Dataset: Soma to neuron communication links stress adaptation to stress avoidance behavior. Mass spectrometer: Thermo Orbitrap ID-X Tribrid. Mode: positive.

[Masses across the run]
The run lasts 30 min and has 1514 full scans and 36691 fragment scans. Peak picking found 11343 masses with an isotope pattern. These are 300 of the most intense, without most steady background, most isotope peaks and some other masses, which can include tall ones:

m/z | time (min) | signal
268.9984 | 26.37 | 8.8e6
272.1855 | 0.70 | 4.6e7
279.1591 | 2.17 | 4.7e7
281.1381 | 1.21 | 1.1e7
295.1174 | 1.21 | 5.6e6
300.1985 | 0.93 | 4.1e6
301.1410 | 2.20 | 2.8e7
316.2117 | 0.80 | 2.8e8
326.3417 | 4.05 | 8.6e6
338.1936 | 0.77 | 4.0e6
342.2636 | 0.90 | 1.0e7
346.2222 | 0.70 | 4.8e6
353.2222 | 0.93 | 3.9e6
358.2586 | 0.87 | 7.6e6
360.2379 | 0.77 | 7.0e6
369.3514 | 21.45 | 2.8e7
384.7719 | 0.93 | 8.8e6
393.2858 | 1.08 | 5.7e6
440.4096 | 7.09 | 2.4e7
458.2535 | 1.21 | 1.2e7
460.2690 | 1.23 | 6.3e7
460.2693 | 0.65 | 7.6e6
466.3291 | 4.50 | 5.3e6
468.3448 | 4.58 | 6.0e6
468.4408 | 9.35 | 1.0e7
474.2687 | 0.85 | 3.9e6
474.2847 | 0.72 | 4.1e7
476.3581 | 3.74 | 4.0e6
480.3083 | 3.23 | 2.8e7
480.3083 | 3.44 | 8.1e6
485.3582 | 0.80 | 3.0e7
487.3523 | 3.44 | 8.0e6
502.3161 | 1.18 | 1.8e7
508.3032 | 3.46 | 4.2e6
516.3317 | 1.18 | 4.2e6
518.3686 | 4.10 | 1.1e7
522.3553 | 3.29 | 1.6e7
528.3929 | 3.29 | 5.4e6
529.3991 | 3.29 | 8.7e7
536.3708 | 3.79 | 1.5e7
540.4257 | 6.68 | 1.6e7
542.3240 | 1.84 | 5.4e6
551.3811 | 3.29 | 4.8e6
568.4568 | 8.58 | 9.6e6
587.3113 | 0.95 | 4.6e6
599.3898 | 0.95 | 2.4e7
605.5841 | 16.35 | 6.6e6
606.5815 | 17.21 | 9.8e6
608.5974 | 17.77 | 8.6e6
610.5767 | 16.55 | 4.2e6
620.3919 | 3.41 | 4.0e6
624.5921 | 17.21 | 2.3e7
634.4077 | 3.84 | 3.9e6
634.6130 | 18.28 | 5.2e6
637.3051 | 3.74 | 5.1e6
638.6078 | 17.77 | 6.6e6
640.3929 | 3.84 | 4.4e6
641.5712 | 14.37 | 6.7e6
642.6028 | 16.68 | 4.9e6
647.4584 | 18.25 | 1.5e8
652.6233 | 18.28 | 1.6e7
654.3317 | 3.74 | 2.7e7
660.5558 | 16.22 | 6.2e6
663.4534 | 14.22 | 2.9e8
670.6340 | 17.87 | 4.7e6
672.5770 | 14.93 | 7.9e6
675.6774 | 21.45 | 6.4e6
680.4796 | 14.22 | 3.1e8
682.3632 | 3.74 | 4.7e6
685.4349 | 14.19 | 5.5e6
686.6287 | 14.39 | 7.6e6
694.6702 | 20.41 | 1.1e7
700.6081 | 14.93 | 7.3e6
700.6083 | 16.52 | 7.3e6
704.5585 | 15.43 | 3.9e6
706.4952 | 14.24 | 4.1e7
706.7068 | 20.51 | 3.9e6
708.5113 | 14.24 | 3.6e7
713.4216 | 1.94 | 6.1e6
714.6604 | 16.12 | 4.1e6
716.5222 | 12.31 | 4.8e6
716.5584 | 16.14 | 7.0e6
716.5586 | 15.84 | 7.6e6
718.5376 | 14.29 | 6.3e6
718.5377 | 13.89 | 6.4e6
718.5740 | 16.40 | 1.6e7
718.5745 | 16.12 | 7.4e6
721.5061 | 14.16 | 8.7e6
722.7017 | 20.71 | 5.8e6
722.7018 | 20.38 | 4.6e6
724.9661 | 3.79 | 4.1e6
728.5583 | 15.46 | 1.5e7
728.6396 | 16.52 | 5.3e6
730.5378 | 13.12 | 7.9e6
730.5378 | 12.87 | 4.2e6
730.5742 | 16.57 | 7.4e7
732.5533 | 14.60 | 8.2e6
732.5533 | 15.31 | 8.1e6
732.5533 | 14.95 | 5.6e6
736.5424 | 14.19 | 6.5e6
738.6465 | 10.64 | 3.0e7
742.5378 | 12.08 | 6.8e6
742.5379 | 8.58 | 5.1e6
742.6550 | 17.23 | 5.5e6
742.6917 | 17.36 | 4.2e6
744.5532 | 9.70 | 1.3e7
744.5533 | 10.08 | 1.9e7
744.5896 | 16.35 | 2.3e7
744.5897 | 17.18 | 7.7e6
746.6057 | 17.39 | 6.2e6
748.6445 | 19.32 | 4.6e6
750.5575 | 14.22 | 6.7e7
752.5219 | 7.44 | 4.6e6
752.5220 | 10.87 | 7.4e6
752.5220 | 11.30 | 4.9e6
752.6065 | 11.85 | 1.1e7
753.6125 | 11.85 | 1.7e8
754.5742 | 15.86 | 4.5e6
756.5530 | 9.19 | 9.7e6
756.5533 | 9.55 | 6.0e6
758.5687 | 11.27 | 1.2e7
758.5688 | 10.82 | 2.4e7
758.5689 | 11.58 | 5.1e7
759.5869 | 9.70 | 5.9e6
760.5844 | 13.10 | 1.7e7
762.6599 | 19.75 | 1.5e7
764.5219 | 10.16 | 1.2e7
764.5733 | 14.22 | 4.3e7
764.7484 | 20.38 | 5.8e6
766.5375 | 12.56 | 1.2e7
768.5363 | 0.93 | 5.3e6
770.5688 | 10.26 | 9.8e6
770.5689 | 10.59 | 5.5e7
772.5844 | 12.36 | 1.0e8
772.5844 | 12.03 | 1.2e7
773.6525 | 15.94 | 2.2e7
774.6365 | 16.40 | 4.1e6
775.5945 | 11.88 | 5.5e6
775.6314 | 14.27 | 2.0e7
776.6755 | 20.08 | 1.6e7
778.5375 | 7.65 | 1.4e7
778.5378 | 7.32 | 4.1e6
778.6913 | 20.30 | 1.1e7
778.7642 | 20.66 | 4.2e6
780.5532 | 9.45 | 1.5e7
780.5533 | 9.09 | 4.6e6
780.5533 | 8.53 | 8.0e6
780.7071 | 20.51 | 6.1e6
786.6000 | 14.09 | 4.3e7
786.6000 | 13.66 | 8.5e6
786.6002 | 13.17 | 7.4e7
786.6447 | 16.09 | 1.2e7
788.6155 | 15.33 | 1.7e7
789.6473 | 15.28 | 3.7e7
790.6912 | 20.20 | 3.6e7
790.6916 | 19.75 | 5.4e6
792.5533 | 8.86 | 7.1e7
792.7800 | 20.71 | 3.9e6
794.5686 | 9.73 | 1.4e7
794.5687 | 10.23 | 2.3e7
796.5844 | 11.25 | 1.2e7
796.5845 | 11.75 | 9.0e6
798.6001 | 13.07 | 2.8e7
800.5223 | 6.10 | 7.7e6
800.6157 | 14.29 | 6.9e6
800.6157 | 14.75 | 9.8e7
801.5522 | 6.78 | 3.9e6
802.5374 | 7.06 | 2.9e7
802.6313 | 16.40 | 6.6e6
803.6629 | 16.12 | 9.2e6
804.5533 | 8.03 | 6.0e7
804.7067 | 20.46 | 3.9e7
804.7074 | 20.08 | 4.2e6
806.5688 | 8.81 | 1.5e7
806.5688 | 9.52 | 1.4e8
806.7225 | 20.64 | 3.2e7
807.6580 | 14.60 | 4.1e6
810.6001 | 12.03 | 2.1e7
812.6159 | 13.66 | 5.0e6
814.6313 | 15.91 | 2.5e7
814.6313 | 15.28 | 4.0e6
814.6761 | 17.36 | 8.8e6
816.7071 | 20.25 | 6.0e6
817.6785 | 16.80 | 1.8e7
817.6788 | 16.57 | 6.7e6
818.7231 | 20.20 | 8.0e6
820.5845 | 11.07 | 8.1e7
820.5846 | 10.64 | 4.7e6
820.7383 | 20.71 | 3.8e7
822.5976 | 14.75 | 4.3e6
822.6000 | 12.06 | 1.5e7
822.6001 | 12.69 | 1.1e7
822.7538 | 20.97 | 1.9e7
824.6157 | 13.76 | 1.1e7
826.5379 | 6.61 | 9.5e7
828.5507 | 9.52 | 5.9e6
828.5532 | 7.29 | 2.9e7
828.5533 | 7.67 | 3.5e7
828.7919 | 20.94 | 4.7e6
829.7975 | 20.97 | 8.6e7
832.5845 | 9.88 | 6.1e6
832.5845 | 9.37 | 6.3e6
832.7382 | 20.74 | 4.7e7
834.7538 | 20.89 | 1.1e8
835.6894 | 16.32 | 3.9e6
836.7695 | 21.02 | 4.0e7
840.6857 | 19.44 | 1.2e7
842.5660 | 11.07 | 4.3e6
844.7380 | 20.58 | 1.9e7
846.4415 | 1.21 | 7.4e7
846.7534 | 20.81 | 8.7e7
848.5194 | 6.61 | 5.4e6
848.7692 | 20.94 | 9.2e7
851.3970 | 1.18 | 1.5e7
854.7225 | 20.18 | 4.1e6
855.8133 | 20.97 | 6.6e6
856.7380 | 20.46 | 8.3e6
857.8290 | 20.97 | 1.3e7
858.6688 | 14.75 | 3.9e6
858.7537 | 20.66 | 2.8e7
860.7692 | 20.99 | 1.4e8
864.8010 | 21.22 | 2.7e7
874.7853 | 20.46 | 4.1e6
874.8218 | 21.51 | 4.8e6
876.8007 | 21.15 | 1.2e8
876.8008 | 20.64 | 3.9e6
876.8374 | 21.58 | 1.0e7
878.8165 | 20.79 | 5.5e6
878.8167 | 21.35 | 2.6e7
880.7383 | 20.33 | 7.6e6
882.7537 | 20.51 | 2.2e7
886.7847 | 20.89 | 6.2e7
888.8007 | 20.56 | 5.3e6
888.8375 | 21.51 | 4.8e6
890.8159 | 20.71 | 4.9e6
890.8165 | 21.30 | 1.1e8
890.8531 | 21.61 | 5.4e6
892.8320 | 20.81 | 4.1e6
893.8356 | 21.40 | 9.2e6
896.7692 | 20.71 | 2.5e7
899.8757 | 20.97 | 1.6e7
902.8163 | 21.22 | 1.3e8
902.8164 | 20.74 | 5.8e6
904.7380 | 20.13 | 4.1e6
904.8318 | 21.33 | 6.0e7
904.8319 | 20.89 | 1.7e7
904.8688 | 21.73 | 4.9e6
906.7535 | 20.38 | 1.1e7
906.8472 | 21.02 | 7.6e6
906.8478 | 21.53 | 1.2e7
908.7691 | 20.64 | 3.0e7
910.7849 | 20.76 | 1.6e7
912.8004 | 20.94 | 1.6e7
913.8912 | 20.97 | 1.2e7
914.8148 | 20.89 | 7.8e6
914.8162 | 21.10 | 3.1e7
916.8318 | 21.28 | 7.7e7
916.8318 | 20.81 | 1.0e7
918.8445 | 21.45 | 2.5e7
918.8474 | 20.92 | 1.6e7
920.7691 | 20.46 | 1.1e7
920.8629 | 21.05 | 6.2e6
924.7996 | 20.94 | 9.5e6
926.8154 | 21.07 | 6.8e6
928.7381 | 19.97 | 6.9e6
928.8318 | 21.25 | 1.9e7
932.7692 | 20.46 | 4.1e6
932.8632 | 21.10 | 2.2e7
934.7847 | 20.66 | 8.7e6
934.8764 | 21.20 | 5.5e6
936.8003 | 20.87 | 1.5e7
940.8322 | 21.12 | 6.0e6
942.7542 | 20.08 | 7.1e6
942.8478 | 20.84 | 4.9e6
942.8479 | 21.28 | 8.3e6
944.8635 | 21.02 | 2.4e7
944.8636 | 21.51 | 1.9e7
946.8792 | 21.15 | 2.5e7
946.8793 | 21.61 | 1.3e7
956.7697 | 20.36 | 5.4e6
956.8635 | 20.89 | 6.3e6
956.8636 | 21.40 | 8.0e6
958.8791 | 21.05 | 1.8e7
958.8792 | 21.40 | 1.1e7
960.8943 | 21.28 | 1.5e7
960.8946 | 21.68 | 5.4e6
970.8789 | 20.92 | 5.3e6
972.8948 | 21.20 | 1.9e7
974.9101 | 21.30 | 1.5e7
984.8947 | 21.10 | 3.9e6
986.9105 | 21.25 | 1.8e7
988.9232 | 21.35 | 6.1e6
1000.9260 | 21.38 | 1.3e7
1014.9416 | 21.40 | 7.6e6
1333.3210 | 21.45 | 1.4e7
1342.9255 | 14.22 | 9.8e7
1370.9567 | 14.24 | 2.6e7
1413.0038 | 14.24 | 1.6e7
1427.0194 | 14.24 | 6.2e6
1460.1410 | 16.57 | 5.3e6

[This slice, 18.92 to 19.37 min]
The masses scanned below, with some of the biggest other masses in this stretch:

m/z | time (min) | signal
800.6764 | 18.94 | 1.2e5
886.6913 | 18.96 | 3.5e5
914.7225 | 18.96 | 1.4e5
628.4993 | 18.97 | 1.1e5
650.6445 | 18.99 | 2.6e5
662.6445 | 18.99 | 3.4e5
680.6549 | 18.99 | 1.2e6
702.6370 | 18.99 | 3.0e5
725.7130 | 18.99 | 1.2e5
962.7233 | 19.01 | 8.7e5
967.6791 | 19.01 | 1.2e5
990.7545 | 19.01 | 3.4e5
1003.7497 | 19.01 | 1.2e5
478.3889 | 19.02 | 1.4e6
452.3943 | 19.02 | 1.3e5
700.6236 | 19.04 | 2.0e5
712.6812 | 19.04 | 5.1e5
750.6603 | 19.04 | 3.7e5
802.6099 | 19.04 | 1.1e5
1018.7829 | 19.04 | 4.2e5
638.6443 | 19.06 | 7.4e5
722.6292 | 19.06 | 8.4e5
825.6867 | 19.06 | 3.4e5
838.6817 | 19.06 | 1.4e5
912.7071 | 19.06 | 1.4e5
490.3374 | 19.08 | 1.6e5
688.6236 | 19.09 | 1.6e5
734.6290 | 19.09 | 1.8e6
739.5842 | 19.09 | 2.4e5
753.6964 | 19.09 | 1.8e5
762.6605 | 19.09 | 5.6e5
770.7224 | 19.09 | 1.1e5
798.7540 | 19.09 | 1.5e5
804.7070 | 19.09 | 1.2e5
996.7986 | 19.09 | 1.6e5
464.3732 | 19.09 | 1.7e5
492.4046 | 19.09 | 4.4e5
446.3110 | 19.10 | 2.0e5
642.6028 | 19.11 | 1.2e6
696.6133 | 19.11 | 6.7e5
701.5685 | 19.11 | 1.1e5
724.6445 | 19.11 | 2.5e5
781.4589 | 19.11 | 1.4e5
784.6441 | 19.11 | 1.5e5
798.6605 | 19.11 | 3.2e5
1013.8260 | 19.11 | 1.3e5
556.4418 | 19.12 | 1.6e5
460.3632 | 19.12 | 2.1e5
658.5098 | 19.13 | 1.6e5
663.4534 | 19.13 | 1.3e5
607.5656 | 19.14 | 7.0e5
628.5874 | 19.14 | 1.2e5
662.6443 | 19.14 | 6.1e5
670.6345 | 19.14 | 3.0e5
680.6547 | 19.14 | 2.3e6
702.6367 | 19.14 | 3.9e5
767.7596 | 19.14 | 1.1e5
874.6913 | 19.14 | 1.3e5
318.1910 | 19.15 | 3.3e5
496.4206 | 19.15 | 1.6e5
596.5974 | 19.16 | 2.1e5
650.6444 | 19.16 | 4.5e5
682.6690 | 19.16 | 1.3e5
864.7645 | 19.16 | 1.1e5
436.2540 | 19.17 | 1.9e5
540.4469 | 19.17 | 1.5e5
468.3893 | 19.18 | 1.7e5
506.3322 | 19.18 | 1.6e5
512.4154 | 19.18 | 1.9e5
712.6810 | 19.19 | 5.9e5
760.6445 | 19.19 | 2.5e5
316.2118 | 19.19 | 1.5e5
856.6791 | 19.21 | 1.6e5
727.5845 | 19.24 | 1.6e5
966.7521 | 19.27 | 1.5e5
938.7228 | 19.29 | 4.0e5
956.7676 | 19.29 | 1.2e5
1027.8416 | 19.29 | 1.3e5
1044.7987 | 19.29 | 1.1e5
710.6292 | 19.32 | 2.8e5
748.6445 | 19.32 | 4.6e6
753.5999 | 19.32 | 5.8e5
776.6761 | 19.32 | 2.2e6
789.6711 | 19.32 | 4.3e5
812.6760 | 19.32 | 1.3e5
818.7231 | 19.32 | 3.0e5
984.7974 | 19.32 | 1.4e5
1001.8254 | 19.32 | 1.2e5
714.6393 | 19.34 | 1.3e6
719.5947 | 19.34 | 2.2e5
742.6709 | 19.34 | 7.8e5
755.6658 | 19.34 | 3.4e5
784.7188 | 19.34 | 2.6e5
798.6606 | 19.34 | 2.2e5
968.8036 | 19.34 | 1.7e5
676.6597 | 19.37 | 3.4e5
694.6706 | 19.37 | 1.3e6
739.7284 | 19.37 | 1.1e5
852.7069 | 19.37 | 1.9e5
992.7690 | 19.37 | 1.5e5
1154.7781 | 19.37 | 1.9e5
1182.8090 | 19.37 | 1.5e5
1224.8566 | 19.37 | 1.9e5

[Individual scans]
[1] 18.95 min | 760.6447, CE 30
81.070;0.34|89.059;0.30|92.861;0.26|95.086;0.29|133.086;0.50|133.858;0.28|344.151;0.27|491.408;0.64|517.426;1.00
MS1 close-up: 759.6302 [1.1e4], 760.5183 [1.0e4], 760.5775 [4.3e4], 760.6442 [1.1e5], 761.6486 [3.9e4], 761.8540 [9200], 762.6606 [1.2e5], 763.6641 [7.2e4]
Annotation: [M+NH4]+ of TG 44:4, C47H82O6 (rule-based lipid annotation).
Peak formulas, by exact mass:
- 81.070 = C6H9+
- 95.086 = C7H11+
- 491.408 = C31H55O4+

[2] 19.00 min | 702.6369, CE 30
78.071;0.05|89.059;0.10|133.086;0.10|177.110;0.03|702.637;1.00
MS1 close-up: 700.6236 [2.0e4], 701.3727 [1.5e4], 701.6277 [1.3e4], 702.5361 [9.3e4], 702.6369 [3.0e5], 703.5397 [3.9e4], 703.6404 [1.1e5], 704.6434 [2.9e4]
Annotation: Likely the lipid Cer 43:1;O3 (C43H85NO4, [M+Na]+). This ion alone may not settle the call.

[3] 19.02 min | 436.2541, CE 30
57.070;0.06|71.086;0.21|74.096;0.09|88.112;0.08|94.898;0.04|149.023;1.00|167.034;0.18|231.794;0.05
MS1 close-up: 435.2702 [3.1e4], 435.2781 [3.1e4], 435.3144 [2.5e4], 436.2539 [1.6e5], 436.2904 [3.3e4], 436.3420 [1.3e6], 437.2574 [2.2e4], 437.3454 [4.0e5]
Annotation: By mass alone: 88.112 C5H14N+, 74.096 C4H12N+, 71.086 C5H11+, 57.070 C4H9+. No confident formula. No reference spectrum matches. The spectrum may be mixed.

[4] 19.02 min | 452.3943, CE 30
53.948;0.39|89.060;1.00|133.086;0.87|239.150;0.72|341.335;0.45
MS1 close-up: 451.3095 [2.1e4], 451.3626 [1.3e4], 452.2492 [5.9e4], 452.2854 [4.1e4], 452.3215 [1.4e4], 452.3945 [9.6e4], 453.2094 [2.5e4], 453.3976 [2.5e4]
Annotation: Best ion formula, uncertain: C24H54NO6+. The spectrum may be mixed.
Ranked candidates for C24H50O6 [M+NH4]+:
- 26% CCCCCCCCCCCCCCOCCOCCOCCOCCOCCO
- 74% none of these

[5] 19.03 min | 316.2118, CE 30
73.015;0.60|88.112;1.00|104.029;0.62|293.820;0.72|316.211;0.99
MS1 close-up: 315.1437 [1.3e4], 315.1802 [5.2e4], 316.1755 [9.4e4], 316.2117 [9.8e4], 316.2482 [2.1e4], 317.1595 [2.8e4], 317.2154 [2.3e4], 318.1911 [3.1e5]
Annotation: Best ion formula, uncertain: C16H30NO5+. This scan alone may not settle the call. The spectrum may be mixed.

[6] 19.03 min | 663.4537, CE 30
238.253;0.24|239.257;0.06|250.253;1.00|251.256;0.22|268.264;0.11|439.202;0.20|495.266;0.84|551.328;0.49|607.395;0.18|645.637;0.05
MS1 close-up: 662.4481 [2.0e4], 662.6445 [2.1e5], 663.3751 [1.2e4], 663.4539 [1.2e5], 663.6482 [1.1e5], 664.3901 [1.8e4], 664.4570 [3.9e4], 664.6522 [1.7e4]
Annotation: Best ion formula, uncertain: C42H64O4P+. The spectrum may be mixed.

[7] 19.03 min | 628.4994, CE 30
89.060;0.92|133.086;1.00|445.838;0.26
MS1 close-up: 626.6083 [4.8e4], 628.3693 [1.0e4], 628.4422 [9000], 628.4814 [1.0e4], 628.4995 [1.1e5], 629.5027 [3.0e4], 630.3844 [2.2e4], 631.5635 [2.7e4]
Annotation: Likely formula C32H66O10 ([M+NH4]+, ion C32H70NO10+).
Ranked candidates for C32H66O10 [M+NH4]+:
- 29% CCCCCCCCCCCCCCOCCOCCOCCOCCOCCOCCOCCOCCOCCO
- 7% CCCCCCCCOCCOCCOCCOCCOCCOCCOCCOCCOCCOCCCCCC
- 6% CCCCCCCOCCOCCOCCOCCOCCOCCOCCOCCOCCOCCCCCCC
- 58% none of these
Peak formulas, by exact mass:
- 89.060 = C4H9O2+
- 133.086 = C6H13O3+

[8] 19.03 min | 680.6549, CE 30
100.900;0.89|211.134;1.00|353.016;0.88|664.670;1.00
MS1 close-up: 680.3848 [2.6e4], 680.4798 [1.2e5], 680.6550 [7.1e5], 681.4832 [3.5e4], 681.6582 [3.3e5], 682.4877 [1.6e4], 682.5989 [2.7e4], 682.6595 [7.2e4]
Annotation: Comes out with scan 2, and the two masses fit one molecule, C43H85NO4, as [M+Na]+ there and [M+H]+ here. The ion is then C43H86NO4+.

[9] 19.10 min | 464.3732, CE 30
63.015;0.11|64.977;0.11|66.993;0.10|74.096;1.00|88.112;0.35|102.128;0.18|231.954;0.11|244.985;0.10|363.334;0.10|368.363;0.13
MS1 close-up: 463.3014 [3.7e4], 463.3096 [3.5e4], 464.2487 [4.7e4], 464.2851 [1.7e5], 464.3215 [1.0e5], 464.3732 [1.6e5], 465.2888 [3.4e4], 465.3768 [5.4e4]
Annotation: Composition C28H50NO4+; not identified further.
Peak formulas, by exact mass:
- 74.096 = C4H12N+
- 88.112 = C5H14N+
- 102.128 = C6H16N+

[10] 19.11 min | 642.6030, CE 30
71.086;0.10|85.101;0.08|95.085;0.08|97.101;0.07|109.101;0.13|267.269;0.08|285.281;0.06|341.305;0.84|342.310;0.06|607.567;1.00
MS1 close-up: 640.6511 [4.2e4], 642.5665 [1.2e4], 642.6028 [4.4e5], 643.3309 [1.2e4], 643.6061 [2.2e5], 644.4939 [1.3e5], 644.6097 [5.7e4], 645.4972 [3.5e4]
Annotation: Lipid: DG 18:0_18:0 (C39H76O5, [M+NH4]+).
Peak formulas, by exact mass:
- 71.086 = C5H11+
- 85.101 = C6H13+
- 95.085 = C7H11+
- 97.101 = C7H13+
- 109.101 = C8H13+
- 341.305 = C21H41O3+
- 607.567 = C39H75O4+ (H2O + NH3 lost)

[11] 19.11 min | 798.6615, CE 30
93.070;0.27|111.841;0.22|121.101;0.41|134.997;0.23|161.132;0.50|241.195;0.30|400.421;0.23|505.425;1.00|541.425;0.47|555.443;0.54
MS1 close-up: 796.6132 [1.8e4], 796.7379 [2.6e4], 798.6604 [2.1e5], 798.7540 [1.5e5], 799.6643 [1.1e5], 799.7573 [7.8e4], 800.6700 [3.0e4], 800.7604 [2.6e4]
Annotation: Lipid: TG 47:6 (C50H84O6, [M+NH4]+).
Peak formulas, by exact mass:
- 93.070 = C7H9+
- 121.101 = C9H13+
- 161.132 = C12H17+
- 241.195 = C18H25+
- 505.425 = C32H57O4+
- 541.425 = C35H57O4+

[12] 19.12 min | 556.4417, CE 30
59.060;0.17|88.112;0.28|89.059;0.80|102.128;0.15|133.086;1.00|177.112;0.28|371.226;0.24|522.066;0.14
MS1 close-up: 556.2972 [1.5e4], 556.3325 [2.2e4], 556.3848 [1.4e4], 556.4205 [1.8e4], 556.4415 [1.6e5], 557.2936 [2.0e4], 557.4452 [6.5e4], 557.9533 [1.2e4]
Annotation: Composition C28H62NO9+; not identified further.
Peak formulas, by exact mass:
- 89.059 = C4H9O2+
- 133.086 = C6H13O3+
- 177.112 = C8H17O4+

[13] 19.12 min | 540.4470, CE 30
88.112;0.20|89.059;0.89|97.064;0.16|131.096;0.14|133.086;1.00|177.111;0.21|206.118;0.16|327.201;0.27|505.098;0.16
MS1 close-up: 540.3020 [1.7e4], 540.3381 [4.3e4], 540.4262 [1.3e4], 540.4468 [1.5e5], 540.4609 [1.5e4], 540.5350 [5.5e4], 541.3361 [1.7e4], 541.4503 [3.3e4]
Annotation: Composition C28H62NO8+; not identified further.
Peak formulas, by exact mass:
- 97.064 = C6H9O+
- 206.118 = C12H16NO2+
- 327.201 = C14H31O8+

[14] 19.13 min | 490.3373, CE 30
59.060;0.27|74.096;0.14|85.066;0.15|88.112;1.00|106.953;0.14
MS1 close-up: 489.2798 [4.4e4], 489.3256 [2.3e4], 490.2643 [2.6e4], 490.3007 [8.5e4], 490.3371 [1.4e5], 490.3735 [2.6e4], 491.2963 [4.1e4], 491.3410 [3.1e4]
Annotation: By mass alone: 88.112 C5H14N+, 74.096 C4H12N+, 59.060 C2H7N2+. No confident formula. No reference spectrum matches. The spectrum may be mixed.

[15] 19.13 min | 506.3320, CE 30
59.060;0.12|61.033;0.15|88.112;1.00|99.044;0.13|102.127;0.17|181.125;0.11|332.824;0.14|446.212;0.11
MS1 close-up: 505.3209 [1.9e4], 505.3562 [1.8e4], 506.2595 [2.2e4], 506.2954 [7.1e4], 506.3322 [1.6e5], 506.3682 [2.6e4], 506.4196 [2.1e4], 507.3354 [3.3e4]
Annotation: By mass alone: 102.127 C6H16N+, 99.044 C5H7O2+, 88.112 C5H14N+, 59.060 C2H7N2+. No confident formula. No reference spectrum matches.

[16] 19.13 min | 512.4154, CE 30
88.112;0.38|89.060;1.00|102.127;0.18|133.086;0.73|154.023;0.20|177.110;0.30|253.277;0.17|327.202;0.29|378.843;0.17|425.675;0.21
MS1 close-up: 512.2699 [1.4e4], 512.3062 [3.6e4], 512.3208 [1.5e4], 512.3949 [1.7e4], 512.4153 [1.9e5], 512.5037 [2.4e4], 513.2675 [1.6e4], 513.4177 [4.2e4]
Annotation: Composition C26H58NO8+; not identified further. Class: Organooxygen compounds.
Peak formulas, by exact mass:
- 89.060 = C4H9O2+
- 133.086 = C6H13O3+

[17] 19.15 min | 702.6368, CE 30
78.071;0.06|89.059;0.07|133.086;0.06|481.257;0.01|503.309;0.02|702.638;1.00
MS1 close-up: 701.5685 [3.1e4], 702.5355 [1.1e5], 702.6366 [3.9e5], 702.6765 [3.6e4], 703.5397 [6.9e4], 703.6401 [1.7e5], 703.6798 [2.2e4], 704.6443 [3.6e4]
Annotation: Likely the lipid Cer 43:1;O3 (C43H85NO4, [M+Na]+). This ion alone may not settle the call.

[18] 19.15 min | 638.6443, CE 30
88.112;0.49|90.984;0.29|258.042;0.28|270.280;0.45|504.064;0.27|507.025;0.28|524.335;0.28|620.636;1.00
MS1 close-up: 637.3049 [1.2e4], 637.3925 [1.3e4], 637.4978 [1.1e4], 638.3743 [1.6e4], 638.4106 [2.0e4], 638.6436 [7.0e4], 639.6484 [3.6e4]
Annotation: Best ion formula, uncertain: C41H84NO3+.

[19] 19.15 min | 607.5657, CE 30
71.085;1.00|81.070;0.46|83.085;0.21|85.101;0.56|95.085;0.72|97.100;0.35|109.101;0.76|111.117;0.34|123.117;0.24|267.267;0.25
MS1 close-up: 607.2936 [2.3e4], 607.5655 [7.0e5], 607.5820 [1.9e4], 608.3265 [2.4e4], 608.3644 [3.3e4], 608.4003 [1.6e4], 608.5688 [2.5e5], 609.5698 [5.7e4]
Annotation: Comes out with scan 10, and together they fit one molecule, C39H76O5, as [M+NH4]+ there and [M+H-H2O]+ here. The ion is then C39H75O4+.
Peak formulas, by exact mass:
- 71.085 = C5H11+
- 81.070 = C6H9+
- 83.085 = C6H11+
- 85.101 = C6H13+
- 95.085 = C7H11+
- 97.100 = C7H13+
- 109.101 = C8H13+
- 111.117 = C8H15+
- 123.117 = C9H15+
- 267.267 = C18H35O+

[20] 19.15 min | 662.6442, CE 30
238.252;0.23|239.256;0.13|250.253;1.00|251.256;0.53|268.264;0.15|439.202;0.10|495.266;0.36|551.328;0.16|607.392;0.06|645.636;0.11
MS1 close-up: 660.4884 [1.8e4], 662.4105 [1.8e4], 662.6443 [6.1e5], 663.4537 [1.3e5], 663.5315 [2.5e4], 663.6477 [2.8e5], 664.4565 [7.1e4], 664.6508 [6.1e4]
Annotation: Best ion formula, uncertain: C43H84NO3+. This ion alone may not settle the call.
Peak formulas, by exact mass:
- 238.252 = C16H32N+
- 250.253 = C17H32N+
- 268.264 = C17H34NO+

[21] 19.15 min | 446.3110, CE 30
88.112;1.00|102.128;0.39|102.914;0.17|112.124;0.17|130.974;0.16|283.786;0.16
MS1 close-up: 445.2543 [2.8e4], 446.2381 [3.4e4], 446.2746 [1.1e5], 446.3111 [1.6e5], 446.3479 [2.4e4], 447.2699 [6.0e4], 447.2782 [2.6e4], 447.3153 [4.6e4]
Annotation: By mass alone: 102.128 C6H16N+, 88.112 C5H14N+. Candidate ion formulas, none certain: C23H44NO7+ 0.32. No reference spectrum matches. The spectrum may be mixed.

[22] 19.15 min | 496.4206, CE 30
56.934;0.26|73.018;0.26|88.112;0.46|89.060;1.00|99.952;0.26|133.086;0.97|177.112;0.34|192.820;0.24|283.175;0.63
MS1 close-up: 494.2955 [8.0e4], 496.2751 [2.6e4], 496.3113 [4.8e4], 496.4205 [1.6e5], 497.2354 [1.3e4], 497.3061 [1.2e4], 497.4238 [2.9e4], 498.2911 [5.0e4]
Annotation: Composition C26H58NO7+; not identified further.
Peak formulas, by exact mass:
- 283.175 = C12H27O7+

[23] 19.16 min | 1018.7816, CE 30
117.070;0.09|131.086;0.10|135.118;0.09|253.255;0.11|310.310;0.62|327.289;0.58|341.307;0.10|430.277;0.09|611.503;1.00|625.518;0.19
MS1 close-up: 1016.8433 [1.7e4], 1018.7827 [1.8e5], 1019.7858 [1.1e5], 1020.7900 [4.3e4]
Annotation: Likely formula C60H108NO9P ([M+H]+, ion C60H109NO9P+).
Ranked candidates for C60H108NO9P [M+H]+:
- 27% CCC=CCC=CCC=CCC=CCC=CCCCC(=O)OC(COC(=O)CCCCCCCCCCCCCCCC)COP(=O)(O)OCCNC(=O)CCCCCCCCCCCCCCCCC
- 22% CCC=CCC=CCC=CCC=CCC=CCCCC(=O)OCC(COP(=O)(O)OCCNC(=O)CCCCCCCCCCCCCCCCC)OC(=O)CCCCCCCCCCCCCCCC
- 51% none of these
Peak formulas, by exact mass:
- 117.070 = C9H9+
- 131.086 = C10H11+
- 310.310 = C20H40NO+
- 327.289 = C20H39O3+
- 341.307 = C24H39N+•
- 611.503 = C40H67O4+
- 625.518 = C41H69O4+

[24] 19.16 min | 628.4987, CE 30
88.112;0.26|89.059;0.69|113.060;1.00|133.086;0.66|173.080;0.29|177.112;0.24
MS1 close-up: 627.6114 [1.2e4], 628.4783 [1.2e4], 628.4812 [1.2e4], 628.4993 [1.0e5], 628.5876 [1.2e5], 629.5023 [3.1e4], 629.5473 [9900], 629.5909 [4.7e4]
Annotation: Best ion formula, uncertain: C32H70NO10+. The spectrum may be mixed.
Peak formulas, by exact mass:
- 89.059 = C4H9O2+
- 113.060 = C6H9O2+
- 133.086 = C6H13O3+
- 173.080 = C8H13O4+
- 177.112 = C8H17O4+

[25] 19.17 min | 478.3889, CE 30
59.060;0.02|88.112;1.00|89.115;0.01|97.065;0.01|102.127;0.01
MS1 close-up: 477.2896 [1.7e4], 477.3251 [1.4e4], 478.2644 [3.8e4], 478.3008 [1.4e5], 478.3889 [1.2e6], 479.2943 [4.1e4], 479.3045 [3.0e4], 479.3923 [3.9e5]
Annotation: Composition C29H52NO4+; not identified further.
Peak formulas, by exact mass:
- 88.112 = C5H14N+

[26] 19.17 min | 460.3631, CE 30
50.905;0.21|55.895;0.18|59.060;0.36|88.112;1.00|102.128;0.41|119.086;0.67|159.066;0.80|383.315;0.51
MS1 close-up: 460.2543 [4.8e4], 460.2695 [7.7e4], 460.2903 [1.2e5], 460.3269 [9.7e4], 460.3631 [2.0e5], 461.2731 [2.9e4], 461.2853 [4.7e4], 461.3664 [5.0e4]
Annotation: Composition C25H50NO6+; not identified further.
Peak formulas, by exact mass:
- 119.086 = C9H11+
- 159.066 = C7H11O4+
- 383.315 = C23H43O4+ (C2H7NO2 lost)

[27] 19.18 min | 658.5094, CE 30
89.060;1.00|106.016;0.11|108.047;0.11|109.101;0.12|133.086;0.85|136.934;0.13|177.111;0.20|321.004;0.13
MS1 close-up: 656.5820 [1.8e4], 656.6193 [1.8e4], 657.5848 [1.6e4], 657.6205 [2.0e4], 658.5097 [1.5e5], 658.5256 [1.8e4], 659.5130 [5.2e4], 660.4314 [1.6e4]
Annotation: Likely formula C33H68O11 ([M+NH4]+, ion C33H72NO11+).
Peak formulas, by exact mass:
- 89.060 = C4H9O2+
- 109.101 = C8H13+
- 133.086 = C6H13O3+
- 177.111 = C8H17O4+

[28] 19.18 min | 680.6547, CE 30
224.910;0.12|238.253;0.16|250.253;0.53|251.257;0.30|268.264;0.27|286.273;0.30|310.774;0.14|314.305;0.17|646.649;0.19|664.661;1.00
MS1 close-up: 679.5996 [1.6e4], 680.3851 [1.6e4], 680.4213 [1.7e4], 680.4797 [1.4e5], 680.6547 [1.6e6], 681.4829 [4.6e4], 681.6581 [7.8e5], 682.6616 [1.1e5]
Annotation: Appears at about the same time as scan 17, and the two masses fit one molecule, C43H85NO4, as [M+Na]+ there and [M+H]+ here. That would make the ion C43H86NO4+.

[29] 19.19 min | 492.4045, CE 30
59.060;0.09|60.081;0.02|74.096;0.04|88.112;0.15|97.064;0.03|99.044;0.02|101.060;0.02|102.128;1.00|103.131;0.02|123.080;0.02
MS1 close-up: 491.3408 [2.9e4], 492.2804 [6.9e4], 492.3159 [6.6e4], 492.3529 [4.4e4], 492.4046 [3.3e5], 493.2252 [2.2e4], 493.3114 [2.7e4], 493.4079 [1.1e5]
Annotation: Best ion formula, uncertain: C30H54NO4+.
Peak formulas, by exact mass:
- 74.096 = C4H12N+
- 88.112 = C5H14N+
- 102.128 = C6H16N+

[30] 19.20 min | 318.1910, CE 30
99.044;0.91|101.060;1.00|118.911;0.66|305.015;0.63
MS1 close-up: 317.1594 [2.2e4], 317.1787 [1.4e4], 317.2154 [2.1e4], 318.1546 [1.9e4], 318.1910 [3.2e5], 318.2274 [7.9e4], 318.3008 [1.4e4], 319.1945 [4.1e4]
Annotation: Best ion formula, uncertain: C15H28NO6+.
Peak formulas, by exact mass:
- 99.044 = C5H7O2+
- 101.060 = C5H9O2+

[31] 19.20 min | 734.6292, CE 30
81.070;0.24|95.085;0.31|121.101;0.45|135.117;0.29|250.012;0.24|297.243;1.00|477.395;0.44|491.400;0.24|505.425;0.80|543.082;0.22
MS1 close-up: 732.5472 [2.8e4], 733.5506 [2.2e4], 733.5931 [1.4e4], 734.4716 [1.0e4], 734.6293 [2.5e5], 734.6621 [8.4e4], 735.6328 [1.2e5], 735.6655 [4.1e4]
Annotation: Best ion formula, uncertain: C45H84NO6+.
Peak formulas, by exact mass:
- 81.070 = C6H9+
- 95.085 = C7H11+
- 121.101 = C9H13+
- 135.117 = C10H15+
- 297.243 = C18H33O3+
- 505.425 = C32H57O4+

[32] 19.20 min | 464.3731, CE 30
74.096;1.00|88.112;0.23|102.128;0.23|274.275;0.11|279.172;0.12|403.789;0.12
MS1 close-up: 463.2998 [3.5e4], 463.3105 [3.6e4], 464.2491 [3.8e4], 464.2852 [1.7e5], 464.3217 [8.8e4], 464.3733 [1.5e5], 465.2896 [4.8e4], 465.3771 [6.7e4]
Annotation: Composition C28H50NO4+; not identified further.
Peak formulas, by exact mass:
- 74.096 = C4H12N+
- 88.112 = C5H14N+
- 102.128 = C6H16N+

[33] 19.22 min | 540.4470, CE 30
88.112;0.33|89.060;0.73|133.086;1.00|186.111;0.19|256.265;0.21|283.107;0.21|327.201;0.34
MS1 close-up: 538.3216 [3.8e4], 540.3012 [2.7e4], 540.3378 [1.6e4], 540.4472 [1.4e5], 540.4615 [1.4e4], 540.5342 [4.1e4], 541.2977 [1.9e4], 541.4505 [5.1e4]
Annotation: Best ion formula, uncertain: C28H62NO8+. Class: Organooxygen compounds.
Peak formulas, by exact mass:
- 186.111 = C9H16NO3+
- 327.201 = C14H31O8+

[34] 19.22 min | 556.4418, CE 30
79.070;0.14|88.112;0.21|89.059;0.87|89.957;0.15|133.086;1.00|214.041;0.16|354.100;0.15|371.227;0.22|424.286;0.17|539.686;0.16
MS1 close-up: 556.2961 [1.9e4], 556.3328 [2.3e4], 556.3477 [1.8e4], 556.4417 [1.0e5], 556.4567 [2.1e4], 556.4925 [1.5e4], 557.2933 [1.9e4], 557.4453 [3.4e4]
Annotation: Composition C28H62NO9+; not identified further.
Peak formulas, by exact mass:
- 89.059 = C4H9O2+
- 133.086 = C6H13O3+
- 371.227 = C16H35O9+ (C12H27N lost)

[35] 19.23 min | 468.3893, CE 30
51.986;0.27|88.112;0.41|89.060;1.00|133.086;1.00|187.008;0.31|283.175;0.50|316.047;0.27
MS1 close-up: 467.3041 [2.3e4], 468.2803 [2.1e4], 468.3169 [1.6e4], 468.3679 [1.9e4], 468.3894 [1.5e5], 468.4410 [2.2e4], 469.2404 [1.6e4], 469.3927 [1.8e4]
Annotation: Best ion formula, uncertain: C24H54NO7+.
Peak formulas, by exact mass:
- 283.175 = C12H27O7+ (C12H27N lost)

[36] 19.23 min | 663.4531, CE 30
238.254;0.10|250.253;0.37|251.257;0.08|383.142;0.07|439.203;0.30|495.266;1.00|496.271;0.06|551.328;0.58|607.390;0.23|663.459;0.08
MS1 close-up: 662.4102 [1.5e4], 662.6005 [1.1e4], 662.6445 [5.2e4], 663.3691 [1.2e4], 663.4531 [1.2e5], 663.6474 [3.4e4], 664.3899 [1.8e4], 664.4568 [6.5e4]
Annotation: Likely Tris(2,4-di-tert-butylphenyl)phosphate, CC(C)(C)c1ccc(OP(=O)(Oc2ccc(C(C)(C)C)cc2C(C)(C)C)Oc2ccc(C(C)(C)C)cc2C(C)(C)C)c(C(C)(C)C)c1 (C42H63O4P, [M+H]+). Class: Organic phosphoric acids and derivatives.
Ranked candidates for C42H63O4P [M+H]+:
- 80% Tris(2,4-di-tert-butylphenyl)phosphate, CC(C)(C)c1ccc(OP(=O)(Oc2ccc(C(C)(C)C)cc2C(C)(C)C)Oc2ccc(C(C)(C)C)cc2C(C)(C)C)c(C(C)(C)C)c1
- 20% none of these
Peak formulas, by exact mass:
- 439.203 = C26H32O4P+
- 495.266 = C30H40O4P+ (C12H24 lost)
- 551.328 = C34H48O4P+ (C8H16 lost)
- 607.390 = C38H56O4P+ (C4H8 lost)
- 663.459 = precursor

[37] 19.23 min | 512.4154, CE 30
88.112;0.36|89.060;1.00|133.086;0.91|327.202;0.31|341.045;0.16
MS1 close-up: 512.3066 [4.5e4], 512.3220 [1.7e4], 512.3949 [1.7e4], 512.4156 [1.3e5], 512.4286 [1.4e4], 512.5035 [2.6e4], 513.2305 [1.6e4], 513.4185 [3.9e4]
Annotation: Composition C26H58NO8+; not identified further. Class: Organooxygen compounds.
Peak formulas, by exact mass:
- 89.060 = C4H9O2+
- 133.086 = C6H13O3+
- 327.202 = C14H31O8+ (C12H27N lost)

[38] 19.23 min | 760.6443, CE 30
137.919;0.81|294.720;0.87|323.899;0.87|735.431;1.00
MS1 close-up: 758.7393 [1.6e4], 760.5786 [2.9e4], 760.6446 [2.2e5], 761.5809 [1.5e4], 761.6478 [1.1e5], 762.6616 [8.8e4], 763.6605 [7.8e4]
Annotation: Composition C47H86NO6+; not identified further. This scan alone may not settle the call. Much of the strong signal is not assigned to this ion.

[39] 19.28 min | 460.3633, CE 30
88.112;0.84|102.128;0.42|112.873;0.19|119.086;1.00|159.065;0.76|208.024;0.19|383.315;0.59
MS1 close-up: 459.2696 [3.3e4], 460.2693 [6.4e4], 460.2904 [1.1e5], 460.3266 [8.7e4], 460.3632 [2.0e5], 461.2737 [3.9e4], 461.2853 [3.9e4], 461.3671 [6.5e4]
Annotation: Composition C25H50NO6+; not identified further.
Peak formulas, by exact mass:
- 119.086 = C9H11+
- 159.065 = C7H11O4+
- 383.315 = C23H43O4+ (C2H7NO2 lost)

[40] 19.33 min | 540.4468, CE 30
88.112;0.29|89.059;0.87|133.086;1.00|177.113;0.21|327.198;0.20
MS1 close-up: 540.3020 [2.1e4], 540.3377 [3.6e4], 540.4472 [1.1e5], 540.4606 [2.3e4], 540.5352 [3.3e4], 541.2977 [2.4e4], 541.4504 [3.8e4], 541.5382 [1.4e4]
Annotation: Composition C28H62NO8+; not identified further.

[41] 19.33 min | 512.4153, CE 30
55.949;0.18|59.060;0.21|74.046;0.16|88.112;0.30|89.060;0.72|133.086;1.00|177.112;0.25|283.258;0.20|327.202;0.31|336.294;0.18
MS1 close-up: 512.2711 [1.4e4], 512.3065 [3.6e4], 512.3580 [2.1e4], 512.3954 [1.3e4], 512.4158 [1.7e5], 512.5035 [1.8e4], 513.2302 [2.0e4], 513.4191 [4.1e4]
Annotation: Composition C26H58NO8+; not identified further.
Peak formulas, by exact mass:
- 89.060 = C4H9O2+
- 133.086 = C6H13O3+
- 177.112 = C8H17O4+

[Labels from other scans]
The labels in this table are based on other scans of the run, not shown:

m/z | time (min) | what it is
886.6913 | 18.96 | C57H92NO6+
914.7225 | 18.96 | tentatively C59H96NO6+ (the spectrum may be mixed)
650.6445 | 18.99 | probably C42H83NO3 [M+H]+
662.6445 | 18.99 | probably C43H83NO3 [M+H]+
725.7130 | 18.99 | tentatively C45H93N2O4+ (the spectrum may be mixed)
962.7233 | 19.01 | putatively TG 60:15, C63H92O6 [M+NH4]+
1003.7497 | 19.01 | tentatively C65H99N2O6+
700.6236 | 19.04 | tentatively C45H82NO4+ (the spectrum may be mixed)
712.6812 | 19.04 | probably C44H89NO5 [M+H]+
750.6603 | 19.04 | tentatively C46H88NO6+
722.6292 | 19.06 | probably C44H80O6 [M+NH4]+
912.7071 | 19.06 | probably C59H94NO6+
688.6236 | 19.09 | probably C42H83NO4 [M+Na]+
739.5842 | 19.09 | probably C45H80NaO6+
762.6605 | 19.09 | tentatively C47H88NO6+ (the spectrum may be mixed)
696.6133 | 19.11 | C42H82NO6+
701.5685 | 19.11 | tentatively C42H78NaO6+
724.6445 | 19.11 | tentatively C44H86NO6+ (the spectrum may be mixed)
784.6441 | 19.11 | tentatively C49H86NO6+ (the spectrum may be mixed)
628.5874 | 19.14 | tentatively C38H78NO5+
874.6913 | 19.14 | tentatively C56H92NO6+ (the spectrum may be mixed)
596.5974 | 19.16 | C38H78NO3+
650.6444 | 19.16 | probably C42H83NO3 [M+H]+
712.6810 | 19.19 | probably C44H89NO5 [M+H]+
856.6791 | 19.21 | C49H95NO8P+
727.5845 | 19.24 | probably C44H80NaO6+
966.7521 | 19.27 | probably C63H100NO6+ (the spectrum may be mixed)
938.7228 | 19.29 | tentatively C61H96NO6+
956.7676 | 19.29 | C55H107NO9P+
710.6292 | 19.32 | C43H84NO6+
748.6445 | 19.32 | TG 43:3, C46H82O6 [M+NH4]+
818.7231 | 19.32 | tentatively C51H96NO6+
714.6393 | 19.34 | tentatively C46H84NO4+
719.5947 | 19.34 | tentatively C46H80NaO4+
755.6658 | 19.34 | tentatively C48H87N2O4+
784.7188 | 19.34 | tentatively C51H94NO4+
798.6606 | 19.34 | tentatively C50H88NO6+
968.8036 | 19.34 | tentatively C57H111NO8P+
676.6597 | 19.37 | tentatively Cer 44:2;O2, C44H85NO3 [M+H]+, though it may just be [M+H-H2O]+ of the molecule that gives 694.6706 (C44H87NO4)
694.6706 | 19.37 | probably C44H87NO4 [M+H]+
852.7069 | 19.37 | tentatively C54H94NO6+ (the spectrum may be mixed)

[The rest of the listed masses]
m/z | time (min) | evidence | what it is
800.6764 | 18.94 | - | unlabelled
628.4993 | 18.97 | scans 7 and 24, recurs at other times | probably C32H66O10 [M+NH4]+ (perhaps background, or a peak's tail)
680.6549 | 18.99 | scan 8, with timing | probably [M+H]+ of the molecule that gives 702.6370 (likely Cer 43:1;O3)
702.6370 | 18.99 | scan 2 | likely Cer 43:1;O3, C43H85NO4 [M+Na]+
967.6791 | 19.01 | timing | probably [M+Na]+ of the molecule that gives 962.7233 (putatively TG 60:15)
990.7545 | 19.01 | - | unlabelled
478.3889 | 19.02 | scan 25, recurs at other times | C29H52NO4+ (perhaps background, or a peak's tail)
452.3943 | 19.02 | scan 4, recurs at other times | tentatively C24H54NO6+ (the spectrum may be mixed) (perhaps background, or a peak's tail)
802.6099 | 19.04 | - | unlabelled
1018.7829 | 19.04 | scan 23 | probably C60H108NO9P [M+H]+
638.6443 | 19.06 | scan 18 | tentatively C41H84NO3+
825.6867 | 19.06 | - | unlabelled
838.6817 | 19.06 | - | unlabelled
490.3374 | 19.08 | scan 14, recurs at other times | unlabelled (perhaps background, or a peak's tail)
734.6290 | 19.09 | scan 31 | tentatively C45H84NO6+
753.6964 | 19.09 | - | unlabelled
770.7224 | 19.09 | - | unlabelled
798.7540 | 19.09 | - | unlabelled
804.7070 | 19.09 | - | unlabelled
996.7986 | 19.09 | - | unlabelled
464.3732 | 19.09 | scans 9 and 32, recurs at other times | C28H50NO4+ (perhaps background, or a peak's tail)
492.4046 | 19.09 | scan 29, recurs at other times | tentatively C30H54NO4+ (perhaps background, or a peak's tail)
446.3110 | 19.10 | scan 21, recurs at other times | unlabelled (perhaps background, or a peak's tail)
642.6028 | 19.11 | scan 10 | DG 18:0_18:0, C39H76O5 [M+NH4]+
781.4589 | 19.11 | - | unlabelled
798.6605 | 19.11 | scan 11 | TG 47:6, C50H84O6 [M+NH4]+
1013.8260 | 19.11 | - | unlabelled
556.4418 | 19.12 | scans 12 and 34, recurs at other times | C28H62NO9+ (perhaps background, or a peak's tail)
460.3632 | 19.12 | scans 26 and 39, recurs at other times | C25H50NO6+ (perhaps background, or a peak's tail)
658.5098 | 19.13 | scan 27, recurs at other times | probably C33H68O11 [M+NH4]+ (perhaps background, or a peak's tail)
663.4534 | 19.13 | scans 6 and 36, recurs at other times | likely Tris(2,4-di-tert-butylphenyl)phosphate, C42H63O4P [M+H]+, usually a lab contaminant (perhaps background, or a peak's tail)
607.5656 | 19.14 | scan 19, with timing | probably [M+H-H2O]+ of the molecule that gives 642.6028 (DG 18:0_18:0)
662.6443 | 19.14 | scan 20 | tentatively C43H84NO3+
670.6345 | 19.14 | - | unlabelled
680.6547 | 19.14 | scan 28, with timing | probably [M+H]+ of the molecule that gives 702.6367 (likely Cer 43:1;O3)
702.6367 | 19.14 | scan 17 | likely Cer 43:1;O3, C43H85NO4 [M+Na]+
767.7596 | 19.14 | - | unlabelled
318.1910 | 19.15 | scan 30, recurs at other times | tentatively C15H28NO6+ (perhaps background, or a peak's tail)
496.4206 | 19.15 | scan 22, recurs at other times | C26H58NO7+ (perhaps background, or a peak's tail)
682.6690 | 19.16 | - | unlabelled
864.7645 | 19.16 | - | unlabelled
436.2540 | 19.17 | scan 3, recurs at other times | unlabelled (perhaps background, or a peak's tail)
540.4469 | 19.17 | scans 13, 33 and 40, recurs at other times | C28H62NO8+ (perhaps background, or a peak's tail)
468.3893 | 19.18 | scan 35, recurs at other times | tentatively C24H54NO7+ (perhaps background, or a peak's tail)
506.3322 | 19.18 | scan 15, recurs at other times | unlabelled (perhaps background, or a peak's tail)
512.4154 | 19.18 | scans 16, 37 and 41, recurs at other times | C26H58NO8+ (perhaps background, or a peak's tail)
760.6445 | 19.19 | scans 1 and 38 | TG 44:4, C47H82O6 [M+NH4]+
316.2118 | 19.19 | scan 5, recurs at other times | tentatively C16H30NO5+ (the spectrum may be mixed) (perhaps background, or a peak's tail)
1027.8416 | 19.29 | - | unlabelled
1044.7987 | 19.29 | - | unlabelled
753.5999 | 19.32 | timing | probably [M+Na]+ of the molecule that gives 748.6445 (TG 43:3)
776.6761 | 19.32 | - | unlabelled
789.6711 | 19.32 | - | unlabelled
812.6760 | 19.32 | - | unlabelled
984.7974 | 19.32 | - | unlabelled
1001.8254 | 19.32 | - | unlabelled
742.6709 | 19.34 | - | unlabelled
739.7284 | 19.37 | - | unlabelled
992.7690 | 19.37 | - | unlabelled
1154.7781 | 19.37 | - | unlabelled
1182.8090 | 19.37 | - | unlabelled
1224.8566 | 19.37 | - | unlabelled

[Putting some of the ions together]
- At 18.99 min, 2 masses probably come from one molecule, likely Cer 43:1;O3 (C43H85NO4): 702.6370 [M+Na]+ and 680.6549 [M+H]+.
- At 19.01 min, 2 masses probably come from one molecule, putatively TG 60:15 (C63H92O6): 962.7233 [M+NH4]+ and 967.6791 [M+Na]+.
- At 19.11 min, 2 masses probably come from one molecule, DG 18:0_18:0 (C39H76O5): 642.6028 [M+NH4]+ and 607.5656 [M+H-H2O]+.
- At 19.14 min, 2 masses probably come from one molecule, likely Cer 43:1;O3 (C43H85NO4): 702.6367 [M+Na]+ and 680.6547 [M+H]+.
- At 19.32 min, 2 masses probably come from one molecule, TG 43:3 (C46H82O6): 748.6445 [M+NH4]+ and 753.5999 [M+Na]+.